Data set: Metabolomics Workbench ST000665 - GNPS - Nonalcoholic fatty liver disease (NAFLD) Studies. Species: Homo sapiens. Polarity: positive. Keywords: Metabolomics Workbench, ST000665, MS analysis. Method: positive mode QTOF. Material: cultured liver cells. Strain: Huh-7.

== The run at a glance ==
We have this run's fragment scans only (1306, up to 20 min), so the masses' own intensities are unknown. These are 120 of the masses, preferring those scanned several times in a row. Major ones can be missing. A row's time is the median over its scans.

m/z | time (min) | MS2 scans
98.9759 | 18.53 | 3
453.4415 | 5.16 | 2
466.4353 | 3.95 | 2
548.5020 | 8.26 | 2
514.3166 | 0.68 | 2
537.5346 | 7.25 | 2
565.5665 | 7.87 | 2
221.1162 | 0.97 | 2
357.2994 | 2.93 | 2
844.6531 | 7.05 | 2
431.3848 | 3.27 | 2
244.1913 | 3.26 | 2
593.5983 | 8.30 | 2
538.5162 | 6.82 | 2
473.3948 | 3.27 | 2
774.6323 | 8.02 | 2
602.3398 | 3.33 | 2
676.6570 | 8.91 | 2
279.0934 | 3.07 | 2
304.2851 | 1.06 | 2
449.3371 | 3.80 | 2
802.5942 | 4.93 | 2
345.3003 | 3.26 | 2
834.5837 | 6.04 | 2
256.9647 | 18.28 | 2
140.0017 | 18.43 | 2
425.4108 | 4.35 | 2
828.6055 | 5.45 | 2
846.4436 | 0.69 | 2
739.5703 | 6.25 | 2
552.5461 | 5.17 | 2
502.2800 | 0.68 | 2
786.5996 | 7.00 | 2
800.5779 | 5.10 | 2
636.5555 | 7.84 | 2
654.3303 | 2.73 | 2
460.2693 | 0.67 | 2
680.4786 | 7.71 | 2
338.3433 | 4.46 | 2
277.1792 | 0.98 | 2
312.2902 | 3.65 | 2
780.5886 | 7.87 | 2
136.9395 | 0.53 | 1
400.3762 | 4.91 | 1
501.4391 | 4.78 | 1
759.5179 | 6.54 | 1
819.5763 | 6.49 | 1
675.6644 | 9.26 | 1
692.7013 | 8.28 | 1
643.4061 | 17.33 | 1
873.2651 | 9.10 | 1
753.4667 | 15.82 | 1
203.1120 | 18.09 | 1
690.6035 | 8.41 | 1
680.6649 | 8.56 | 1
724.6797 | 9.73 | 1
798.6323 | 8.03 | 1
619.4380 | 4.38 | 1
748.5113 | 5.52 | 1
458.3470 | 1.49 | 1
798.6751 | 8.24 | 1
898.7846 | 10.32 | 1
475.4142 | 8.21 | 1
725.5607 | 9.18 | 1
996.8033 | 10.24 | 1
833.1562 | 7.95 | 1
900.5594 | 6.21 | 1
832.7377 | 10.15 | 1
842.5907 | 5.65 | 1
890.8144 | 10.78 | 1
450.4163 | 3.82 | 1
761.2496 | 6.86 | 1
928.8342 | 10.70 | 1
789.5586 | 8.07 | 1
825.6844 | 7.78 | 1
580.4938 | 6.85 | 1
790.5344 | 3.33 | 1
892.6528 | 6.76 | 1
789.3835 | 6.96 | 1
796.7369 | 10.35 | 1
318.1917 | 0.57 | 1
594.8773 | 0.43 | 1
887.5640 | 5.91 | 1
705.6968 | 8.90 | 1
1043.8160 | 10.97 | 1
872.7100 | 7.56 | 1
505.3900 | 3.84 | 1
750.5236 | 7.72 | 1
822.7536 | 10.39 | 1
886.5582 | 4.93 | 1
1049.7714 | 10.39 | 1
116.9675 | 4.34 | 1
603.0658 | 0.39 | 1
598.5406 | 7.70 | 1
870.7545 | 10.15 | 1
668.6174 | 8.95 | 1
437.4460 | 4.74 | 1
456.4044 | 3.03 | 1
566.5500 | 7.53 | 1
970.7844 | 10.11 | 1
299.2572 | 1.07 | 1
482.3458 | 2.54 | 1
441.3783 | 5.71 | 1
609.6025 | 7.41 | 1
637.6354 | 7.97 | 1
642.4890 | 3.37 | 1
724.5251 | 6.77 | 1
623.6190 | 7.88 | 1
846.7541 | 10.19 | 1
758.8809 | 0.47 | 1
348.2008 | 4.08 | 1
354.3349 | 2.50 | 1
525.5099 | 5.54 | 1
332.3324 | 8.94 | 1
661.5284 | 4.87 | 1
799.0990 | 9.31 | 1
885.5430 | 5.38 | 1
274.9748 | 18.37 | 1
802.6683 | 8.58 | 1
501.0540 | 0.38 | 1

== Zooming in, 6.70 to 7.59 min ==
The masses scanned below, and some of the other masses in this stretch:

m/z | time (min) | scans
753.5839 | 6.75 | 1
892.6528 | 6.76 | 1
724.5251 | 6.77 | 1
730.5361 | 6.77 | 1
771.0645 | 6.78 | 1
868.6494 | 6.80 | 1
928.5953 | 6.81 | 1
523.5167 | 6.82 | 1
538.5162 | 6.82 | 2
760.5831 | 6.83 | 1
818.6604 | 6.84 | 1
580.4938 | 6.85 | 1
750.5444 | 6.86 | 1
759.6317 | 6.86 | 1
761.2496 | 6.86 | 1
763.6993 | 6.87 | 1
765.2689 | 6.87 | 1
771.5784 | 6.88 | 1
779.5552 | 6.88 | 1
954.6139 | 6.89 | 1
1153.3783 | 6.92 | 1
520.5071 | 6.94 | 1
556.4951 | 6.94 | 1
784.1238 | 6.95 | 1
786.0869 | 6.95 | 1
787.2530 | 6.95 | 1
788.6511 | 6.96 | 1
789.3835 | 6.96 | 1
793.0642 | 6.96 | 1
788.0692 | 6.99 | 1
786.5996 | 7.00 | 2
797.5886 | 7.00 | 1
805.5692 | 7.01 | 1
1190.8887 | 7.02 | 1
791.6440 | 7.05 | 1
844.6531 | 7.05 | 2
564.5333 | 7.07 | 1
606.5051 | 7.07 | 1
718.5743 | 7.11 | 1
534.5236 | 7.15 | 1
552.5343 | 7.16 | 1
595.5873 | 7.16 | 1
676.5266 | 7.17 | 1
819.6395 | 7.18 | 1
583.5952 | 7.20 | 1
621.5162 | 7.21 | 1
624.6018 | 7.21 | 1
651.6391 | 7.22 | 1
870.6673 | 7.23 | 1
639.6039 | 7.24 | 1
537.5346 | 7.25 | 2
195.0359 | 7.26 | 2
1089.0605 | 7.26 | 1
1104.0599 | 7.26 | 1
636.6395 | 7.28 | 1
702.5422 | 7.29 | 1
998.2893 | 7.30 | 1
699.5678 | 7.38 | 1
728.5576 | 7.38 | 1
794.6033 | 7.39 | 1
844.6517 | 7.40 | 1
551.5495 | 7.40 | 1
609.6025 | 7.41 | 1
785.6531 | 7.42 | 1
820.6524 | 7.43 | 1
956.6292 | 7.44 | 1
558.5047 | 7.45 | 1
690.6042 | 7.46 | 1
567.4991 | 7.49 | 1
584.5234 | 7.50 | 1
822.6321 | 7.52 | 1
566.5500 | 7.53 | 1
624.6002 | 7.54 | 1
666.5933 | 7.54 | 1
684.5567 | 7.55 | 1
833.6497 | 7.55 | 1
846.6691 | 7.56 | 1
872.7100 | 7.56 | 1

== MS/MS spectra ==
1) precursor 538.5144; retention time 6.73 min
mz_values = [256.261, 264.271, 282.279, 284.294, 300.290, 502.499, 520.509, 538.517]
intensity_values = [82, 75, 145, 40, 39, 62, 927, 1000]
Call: C34H68NO3+; most likely C34H67NO3 as [M+H]+. No structure assigned. Class: Sphingolipids.
Peaks:
264.271 = C18H34N+
282.279 = C18H36NO+
284.294 = C18H38NO+
300.290 = C18H38NO2+
502.499 = C34H64NO+
520.509 = C34H66NO2+
538.517 = precursor

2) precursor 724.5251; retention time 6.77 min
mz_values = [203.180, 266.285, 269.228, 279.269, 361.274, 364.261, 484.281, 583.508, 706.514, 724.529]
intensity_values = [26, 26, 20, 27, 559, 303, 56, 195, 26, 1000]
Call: Tentatively the lipid PE O-36:5 (C41H74NO7P, [M+H]+).
Peaks:
203.180 = C15H23+
266.285 = C18H36N+
279.269 = C19H35O+
361.274 = C23H37O3+
364.261 = C18H39NO4P+
484.281 = C25H43NO6P+
583.508 = C39H67O3+
706.514 = C41H73NO6P+
724.529 = precursor

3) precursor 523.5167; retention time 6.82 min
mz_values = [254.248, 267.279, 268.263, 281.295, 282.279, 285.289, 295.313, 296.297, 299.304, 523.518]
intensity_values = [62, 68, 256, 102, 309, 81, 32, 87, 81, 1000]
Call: C33H67N2O2+; most likely C33H66N2O2 as [M+H]+. No structure assigned. Class: Fatty Acyls.
Candidates for C33H66N2O2 [M+H]+, with the chance of each:
N-[(hexadecanoylamino)methyl]hexadecanamide, CCCCCCCCCCCCCCCC(=O)NCNC(=O)CCCCCCCCCCCCCCC 11%
CCCCCCCCCCCCCCCC(=O)NCCNC(=O)CCCCCCCCCCCCCC (in silico) 7%
N-[3-(pentadecanoylamino)propyl]pentadecanamide, CCCCCCCCCCCCCCC(=O)NCCCNC(=O)CCCCCCCCCCCCCC 4%
not listed 78%
Peaks:
254.248 = C16H32NO+
267.279 = C17H35N2+
268.263 = C17H34NO+
281.295 = C18H37N2+
282.279 = C18H36NO+
285.289 = C17H37N2O+
295.313 = C19H39N2+
296.297 = C19H38NO+
299.304 = C18H39N2O+
523.518 = precursor

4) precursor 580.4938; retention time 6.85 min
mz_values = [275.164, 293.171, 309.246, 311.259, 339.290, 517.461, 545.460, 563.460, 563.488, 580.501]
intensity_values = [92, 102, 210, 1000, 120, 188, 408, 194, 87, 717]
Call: Mass differences fit H2O + NH3 to 545.460. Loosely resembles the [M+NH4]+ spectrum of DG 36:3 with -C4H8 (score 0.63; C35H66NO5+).

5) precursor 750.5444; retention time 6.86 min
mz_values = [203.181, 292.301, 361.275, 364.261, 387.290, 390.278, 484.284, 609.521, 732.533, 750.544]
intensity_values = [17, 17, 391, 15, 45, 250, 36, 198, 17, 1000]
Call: C43H77NO7P+; most likely C43H76NO7P as [M+H]+. No structure assigned. Class: Glycerophospholipids.
Peaks:
292.301 = C20H38N+
361.275 = C23H37O3+
387.290 = C25H39O3+
484.284 = C25H43NO6P+
732.533 = C43H75NO6P+
750.544 = precursor

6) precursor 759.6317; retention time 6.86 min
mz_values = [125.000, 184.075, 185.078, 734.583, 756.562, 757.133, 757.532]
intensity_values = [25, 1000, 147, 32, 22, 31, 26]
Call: Lipid SM 38:1;O2 (C43H87N2O6P, [M+H]+); chains and positions are not fixed.

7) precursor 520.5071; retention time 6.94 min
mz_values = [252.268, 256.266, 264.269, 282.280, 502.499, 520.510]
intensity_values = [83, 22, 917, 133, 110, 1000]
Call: Ion formula C34H66NO2+; adduct and structure open. Class: Sphingolipids.
Peaks:
252.268 = C17H34N+
264.269 = C18H34N+
282.280 = C18H36NO+
502.499 = C34H64NO+
520.510 = precursor

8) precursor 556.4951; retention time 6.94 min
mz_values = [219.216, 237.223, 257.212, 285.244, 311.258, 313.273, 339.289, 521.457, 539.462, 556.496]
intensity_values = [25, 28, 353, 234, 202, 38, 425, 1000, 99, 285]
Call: Level 3: DG 30:1 | C33H62O5 | [M+NH4]+. Only the total of carbons and double bonds is known.
Peaks:
257.212 = C15H29O3+
285.244 = C17H33O3+
311.258 = C19H35O3+
339.289 = C21H39O3+
521.457 = C33H61O4+
556.496 = precursor

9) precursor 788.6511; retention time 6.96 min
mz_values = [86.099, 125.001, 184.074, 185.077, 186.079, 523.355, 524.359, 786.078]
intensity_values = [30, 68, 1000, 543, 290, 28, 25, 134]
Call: [M+H]+ of PC O-37:1, C45H90NO7P (rule-based lipid annotation).
Peaks:
125.001 = C2H6O4P+
184.074 = C5H15NO4P+

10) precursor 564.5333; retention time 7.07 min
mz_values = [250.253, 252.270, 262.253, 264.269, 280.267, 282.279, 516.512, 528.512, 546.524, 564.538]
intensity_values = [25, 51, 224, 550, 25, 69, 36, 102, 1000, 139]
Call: Cer 36:2;O2, C36H69NO3, [M+H]+; ceramide by its class-specific fragments.
Peaks:
252.270 = C17H34N+
262.253 = C18H32N+
264.269 = C18H34N+
282.279 = C18H36NO+
528.512 = C36H66NO+
546.524 = C36H68NO2+
564.538 = precursor

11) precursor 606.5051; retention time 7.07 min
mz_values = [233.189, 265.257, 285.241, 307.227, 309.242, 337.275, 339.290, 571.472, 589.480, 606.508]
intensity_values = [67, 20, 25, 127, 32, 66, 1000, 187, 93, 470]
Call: diacylglycerol; DG 16:3_18:1; C37H64O5; [M+NH4]+.
Peaks:
233.189 = C16H25O+
307.227 = C19H31O3+
337.275 = C21H37O3+
339.290 = C21H39O3+
571.472 = C37H63O4+
589.480 = C37H65O5+
606.508 = precursor

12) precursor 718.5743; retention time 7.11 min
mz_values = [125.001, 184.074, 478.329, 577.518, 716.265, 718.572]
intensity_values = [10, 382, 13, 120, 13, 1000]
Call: Lipid: PC O-32:1 (C40H80NO7P, [M+H]+).
Peaks:
184.074 = C5H15NO4P+
577.518 = C37H69O4+
718.572 = precursor

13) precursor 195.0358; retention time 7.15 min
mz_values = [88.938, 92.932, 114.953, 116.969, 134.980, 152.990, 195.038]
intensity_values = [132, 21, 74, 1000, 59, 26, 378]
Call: Reads as inorganic or metal-containing ion.

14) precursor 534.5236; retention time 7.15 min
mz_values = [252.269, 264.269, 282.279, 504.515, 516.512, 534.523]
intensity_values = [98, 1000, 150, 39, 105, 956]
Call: Ion formula C35H68NO2+; adduct and structure open. Class: Sphingolipids.
Peaks:
252.269 = C17H34N+
264.269 = C18H34N+
282.279 = C18H36NO+
516.512 = C35H66NO+
534.523 = precursor

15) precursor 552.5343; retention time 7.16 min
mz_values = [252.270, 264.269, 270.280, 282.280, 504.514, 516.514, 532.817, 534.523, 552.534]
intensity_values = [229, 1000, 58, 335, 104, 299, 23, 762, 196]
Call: Fragments are those of a ceramide. Mass fits Cer 18:1;O2/17:0, C35H69NO3, as [M+H]+.
Peaks:
252.270 = C17H34N+
264.269 = C18H34N+
270.280 = C17H36NO+
282.280 = C18H36NO+
504.514 = C34H66NO+
516.514 = C35H66NO+
534.523 = C35H68NO2+
552.534 = precursor

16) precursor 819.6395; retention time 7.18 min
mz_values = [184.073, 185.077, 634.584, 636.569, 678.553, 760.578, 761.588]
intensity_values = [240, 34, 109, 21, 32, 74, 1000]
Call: Tentatively the lipid SM 43:6;O2 (C48H87N2O6P, [M+H]+).
Peaks:
184.073 = C5H15NO4P+
761.588 = C46H82O6P+

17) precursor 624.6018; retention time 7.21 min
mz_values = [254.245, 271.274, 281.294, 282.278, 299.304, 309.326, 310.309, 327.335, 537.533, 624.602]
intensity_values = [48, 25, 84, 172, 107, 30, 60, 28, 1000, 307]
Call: Ranked ion formulas (unconfirmed): C38H78N3O3+ 0.54. Top candidate: [M+H]+ of C38H77N3O3. Assuming C38H78N3O3+: peaks explained: 537.533 C34H69N2O2+, 310.309 C20H40NO+, 282.278 C18H36NO+, 281.294 C18H37N2+.

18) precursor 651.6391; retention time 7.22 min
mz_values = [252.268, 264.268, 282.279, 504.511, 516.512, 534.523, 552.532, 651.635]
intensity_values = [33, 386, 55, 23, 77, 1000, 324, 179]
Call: Lipid Cer 41:2;O2 (C41H79NO3, [M+NH4]+); chains and positions are not fixed.
Peaks:
264.268 = C18H34N+
282.279 = C18H36NO+
534.523 = C35H68NO2+
552.532 = C35H70NO3+
651.635 = precursor

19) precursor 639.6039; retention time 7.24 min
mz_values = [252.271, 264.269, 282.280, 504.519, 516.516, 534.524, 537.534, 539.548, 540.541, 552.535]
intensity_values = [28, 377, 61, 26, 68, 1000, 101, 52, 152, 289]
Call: C39H79N2O4+; most likely C39H78N2O4 as [M+H]+. No structure assigned.
Peaks:
264.269 = C18H34N+
282.280 = C18H36NO+
534.524 = C35H68NO2+
537.534 = C34H69N2O2+
540.541 = C37H68N2+•
552.535 = C35H70NO3+

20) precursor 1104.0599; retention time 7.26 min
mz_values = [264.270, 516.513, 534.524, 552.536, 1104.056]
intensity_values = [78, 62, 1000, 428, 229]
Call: Best ion formula, uncertain: C70H139N2O6+. Much of the strong signal is not assigned to this ion.

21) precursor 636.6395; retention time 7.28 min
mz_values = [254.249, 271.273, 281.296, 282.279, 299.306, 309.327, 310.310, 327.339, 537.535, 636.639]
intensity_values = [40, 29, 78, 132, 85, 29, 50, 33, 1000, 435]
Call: Ranked ion formulas (unconfirmed): C40H82N3O2+ 0.33.

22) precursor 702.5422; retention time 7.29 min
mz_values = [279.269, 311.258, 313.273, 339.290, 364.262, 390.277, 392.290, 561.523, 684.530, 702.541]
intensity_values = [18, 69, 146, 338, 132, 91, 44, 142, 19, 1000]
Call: C39H77NO7P+; most likely C39H76NO7P as [M+H]+. No structure assigned. Class: Glycerophospholipids.
Peaks:
279.269 = C19H35O+
311.258 = C19H35O3+
313.273 = C19H37O3+
339.290 = C21H39O3+
390.277 = C20H41NO4P+
561.523 = C37H69O3+
684.530 = C39H75NO6P+
702.541 = precursor

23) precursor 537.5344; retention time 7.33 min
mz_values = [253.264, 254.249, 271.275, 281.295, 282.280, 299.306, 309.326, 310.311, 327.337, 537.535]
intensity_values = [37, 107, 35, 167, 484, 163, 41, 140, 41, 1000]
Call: Ion formula C34H69N2O2+; adduct and structure open. Class: Fatty Acyls.
Peaks:
253.264 = C16H33N2+
254.249 = C16H32NO+
271.275 = C16H35N2O+
281.295 = C18H37N2+
282.280 = C18H36NO+
299.306 = C18H39N2O+
309.326 = C20H41N2+
310.311 = C20H40NO+
327.337 = C20H43N2O+
537.535 = precursor

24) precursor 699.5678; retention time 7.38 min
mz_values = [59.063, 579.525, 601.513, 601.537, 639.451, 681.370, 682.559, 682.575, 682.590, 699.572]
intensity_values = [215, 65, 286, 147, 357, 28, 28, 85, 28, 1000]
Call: Best ion formula, uncertain: C43H75N2O5+. This ion alone may not settle the call.

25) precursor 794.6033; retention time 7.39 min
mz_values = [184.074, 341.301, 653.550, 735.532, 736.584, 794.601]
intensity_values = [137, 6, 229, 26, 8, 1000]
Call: C46H85NO7P+; most likely C46H84NO7P as [M+H]+. No structure assigned. Class: Glycerophospholipids.
Peaks:
184.074 = C5H15NO4P+
735.532 = C43H76O7P+
794.601 = precursor

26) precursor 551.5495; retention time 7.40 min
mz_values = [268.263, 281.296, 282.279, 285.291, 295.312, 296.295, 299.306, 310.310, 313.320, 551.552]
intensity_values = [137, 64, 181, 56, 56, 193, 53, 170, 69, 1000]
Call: [M+H]+ of C35H70N2O2; a weak lead is N-[2-(hexadecanoylamino)ethyl]heptadecanamide, CCCCCCCCCCCCCCCCC(=O)NCCNC(=O)CCCCCCCCCCCCCCC or something close to it. Class: Fatty Acyls.
Peaks:
268.263 = C17H34NO+
281.296 = C18H37N2+
282.279 = C18H36NO+
285.291 = C17H37N2O+
295.312 = C19H39N2+
296.295 = C19H38NO+
299.306 = C18H39N2O+
310.310 = C20H40NO+
313.320 = C19H41N2O+
551.552 = precursor

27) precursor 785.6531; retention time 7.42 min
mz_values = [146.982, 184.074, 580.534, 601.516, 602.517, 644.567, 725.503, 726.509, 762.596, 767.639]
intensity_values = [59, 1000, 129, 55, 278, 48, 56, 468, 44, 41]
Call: Lipid SM 40:2;O2 (C45H89N2O6P, [M+H]+); chains and positions are not fixed.
Peaks:
184.074 = C5H15NO4P+
767.639 = C45H88N2O5P+

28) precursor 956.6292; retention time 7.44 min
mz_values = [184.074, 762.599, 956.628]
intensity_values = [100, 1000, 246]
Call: Best ion formula, uncertain: C53H92NNaO10P+. This ion alone may not settle the call.

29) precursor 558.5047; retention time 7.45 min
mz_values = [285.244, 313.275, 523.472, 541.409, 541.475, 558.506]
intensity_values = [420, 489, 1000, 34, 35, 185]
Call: Best ion formula, uncertain: C33H68NO5+.
Peaks:
285.244 = C17H33O3+
313.275 = C19H37O3+
523.472 = C33H63O4+
558.506 = precursor

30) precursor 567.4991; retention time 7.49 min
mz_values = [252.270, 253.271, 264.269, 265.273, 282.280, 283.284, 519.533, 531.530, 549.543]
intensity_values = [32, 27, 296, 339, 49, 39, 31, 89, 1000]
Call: Ion formula C35H67O5+; adduct and structure open. This ion alone may not settle the call. Much of the strong signal is not assigned to this ion.

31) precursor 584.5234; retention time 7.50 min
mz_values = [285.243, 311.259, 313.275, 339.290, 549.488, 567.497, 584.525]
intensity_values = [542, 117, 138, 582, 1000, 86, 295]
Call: Fragments are those of a diacylglycerol. Mass fits DG 14:0_18:1, C35H66O5, as [M+NH4]+. Double-bond positions are not determined.
Peaks:
285.243 = C17H33O3+
311.259 = C19H35O3+
313.275 = C19H37O3+
339.290 = C21H39O3+
549.488 = C35H65O4+
567.497 = C35H67O5+
584.525 = precursor

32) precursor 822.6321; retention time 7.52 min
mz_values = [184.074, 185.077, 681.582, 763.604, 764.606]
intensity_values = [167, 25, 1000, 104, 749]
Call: C48H89NO7P+; most likely C48H88NO7P as [M+H]+. No structure assigned.
Peaks:
184.074 = C5H15NO4P+
763.604 = C46H84O6P+
764.606 = C46H85O6P+•

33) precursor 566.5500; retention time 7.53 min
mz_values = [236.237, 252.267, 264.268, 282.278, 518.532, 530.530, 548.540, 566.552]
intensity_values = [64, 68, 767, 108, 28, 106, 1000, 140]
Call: [M+H]+ of Cer 18:1;O2/18:0, C36H71NO3 (rule-based lipid annotation).
Peaks:
236.237 = C16H30N+
252.267 = C17H34N+
264.268 = C18H34N+
282.278 = C18H36NO+
530.530 = C36H68NO+
548.540 = C36H70NO2+
566.552 = precursor

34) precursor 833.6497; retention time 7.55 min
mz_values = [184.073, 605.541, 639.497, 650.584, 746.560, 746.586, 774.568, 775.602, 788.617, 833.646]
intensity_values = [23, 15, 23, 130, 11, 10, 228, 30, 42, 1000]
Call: Ion formula C47H91N2NaO6P+; adduct and structure open.

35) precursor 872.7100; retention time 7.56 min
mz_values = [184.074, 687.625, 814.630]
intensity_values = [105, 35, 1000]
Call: Probably PC 42:1, C50H98NO8P, as [M+H]+.
Peaks:
184.074 = C5H15NO4P+
814.630 = C46H89NO8P+

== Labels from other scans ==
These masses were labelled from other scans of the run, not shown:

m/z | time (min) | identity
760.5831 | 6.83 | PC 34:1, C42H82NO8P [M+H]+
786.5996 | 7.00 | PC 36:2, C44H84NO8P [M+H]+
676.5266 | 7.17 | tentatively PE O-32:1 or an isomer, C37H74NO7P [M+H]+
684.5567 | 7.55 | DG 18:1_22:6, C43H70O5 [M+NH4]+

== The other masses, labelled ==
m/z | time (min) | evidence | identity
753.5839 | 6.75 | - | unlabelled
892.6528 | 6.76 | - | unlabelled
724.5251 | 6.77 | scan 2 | tentatively PE O-36:5, C41H74NO7P [M+H]+
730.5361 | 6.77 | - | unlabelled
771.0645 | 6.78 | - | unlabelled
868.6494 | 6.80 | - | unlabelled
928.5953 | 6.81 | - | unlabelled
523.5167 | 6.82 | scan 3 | probably C33H66N2O2 [M+H]+
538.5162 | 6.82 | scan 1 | probably C34H67NO3 [M+H]+
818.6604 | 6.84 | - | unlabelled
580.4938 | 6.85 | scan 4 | unlabelled
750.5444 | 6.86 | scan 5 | probably C43H76NO7P [M+H]+
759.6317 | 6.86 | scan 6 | SM 38:1;O2, C43H87N2O6P [M+H]+
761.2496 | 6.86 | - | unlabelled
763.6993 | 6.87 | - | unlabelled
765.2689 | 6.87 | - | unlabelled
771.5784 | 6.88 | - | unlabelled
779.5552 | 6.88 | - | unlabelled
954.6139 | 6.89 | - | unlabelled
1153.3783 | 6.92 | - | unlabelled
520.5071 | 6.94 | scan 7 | C34H66NO2+
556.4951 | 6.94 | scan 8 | DG 30:1, C33H62O5 [M+NH4]+
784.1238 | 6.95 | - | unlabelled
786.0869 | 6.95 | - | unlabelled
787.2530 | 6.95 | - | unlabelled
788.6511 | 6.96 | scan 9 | PC O-37:1, C45H90NO7P [M+H]+
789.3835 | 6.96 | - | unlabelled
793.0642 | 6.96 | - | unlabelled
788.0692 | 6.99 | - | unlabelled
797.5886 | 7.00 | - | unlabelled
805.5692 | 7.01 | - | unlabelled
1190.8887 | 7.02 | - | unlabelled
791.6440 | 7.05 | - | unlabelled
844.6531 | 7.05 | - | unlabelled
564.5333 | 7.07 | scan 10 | Cer 36:2;O2, C36H69NO3 [M+H]+
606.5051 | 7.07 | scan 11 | DG 16:3_18:1, C37H64O5 [M+NH4]+
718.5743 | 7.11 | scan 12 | PC O-32:1, C40H80NO7P [M+H]+
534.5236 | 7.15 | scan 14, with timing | probably [M+H-H2O]+ of the molecule that gives 552.5343 (Cer 18:1;O2/17:0)
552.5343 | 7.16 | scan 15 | Cer 18:1;O2/17:0, C35H69NO3 [M+H]+
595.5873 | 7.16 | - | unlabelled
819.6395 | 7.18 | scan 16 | tentatively SM 43:6;O2, C48H87N2O6P [M+H]+
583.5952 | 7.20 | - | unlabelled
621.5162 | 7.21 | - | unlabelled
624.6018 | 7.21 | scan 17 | unlabelled
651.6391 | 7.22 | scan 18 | Cer 41:2;O2, C41H79NO3 [M+NH4]+
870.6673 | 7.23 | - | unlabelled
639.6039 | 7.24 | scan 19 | probably C39H78N2O4 [M+H]+
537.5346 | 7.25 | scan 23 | C34H69N2O2+
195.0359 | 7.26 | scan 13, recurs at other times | probably an inorganic or metal-containing ion (perhaps background, or a peak's tail)
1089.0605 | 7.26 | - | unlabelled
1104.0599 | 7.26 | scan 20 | tentatively C70H139N2O6+ (the spectrum may be mixed)
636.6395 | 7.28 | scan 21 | unlabelled
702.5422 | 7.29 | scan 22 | probably C39H76NO7P [M+H]+
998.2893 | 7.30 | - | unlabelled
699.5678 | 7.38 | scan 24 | tentatively C43H75N2O5+
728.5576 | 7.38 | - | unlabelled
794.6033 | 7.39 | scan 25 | probably C46H84NO7P [M+H]+
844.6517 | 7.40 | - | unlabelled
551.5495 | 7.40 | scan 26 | tentatively N-[2-(hexadecanoylamino)ethyl]heptadecanamide or an isomer, C35H70N2O2 [M+H]+, usually a lab contaminant
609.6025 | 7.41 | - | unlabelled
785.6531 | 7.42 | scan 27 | SM 40:2;O2, C45H89N2O6P [M+H]+
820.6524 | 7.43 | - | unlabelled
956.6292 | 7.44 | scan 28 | tentatively C53H92NNaO10P+
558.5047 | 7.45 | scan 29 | tentatively C33H68NO5+
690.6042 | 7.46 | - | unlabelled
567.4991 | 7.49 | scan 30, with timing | probably [M+H]+ of the molecule that gives 584.5234 (DG 14:0_18:1)
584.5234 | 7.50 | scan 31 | DG 14:0_18:1, C35H66O5 [M+NH4]+
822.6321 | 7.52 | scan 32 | probably C48H88NO7P [M+H]+
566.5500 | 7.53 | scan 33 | Cer 18:1;O2/18:0, C36H71NO3 [M+H]+
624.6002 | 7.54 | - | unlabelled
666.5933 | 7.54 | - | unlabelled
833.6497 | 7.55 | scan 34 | probably C47H91N2NaO6P+
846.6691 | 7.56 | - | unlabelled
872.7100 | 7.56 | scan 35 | likely PC 42:1, C50H98NO8P [M+H]+

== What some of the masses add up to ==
- At 7.16 min, 2 masses probably come from one molecule, Cer 18:1;O2/17:0 (C35H69NO3): 552.5343 [M+H]+ and 534.5236 [M+H-H2O]+.
- At 7.50 min, 2 masses probably come from one molecule, DG 14:0_18:1 (C35H66O5): 584.5234 [M+NH4]+ and 567.4991 [M+H]+.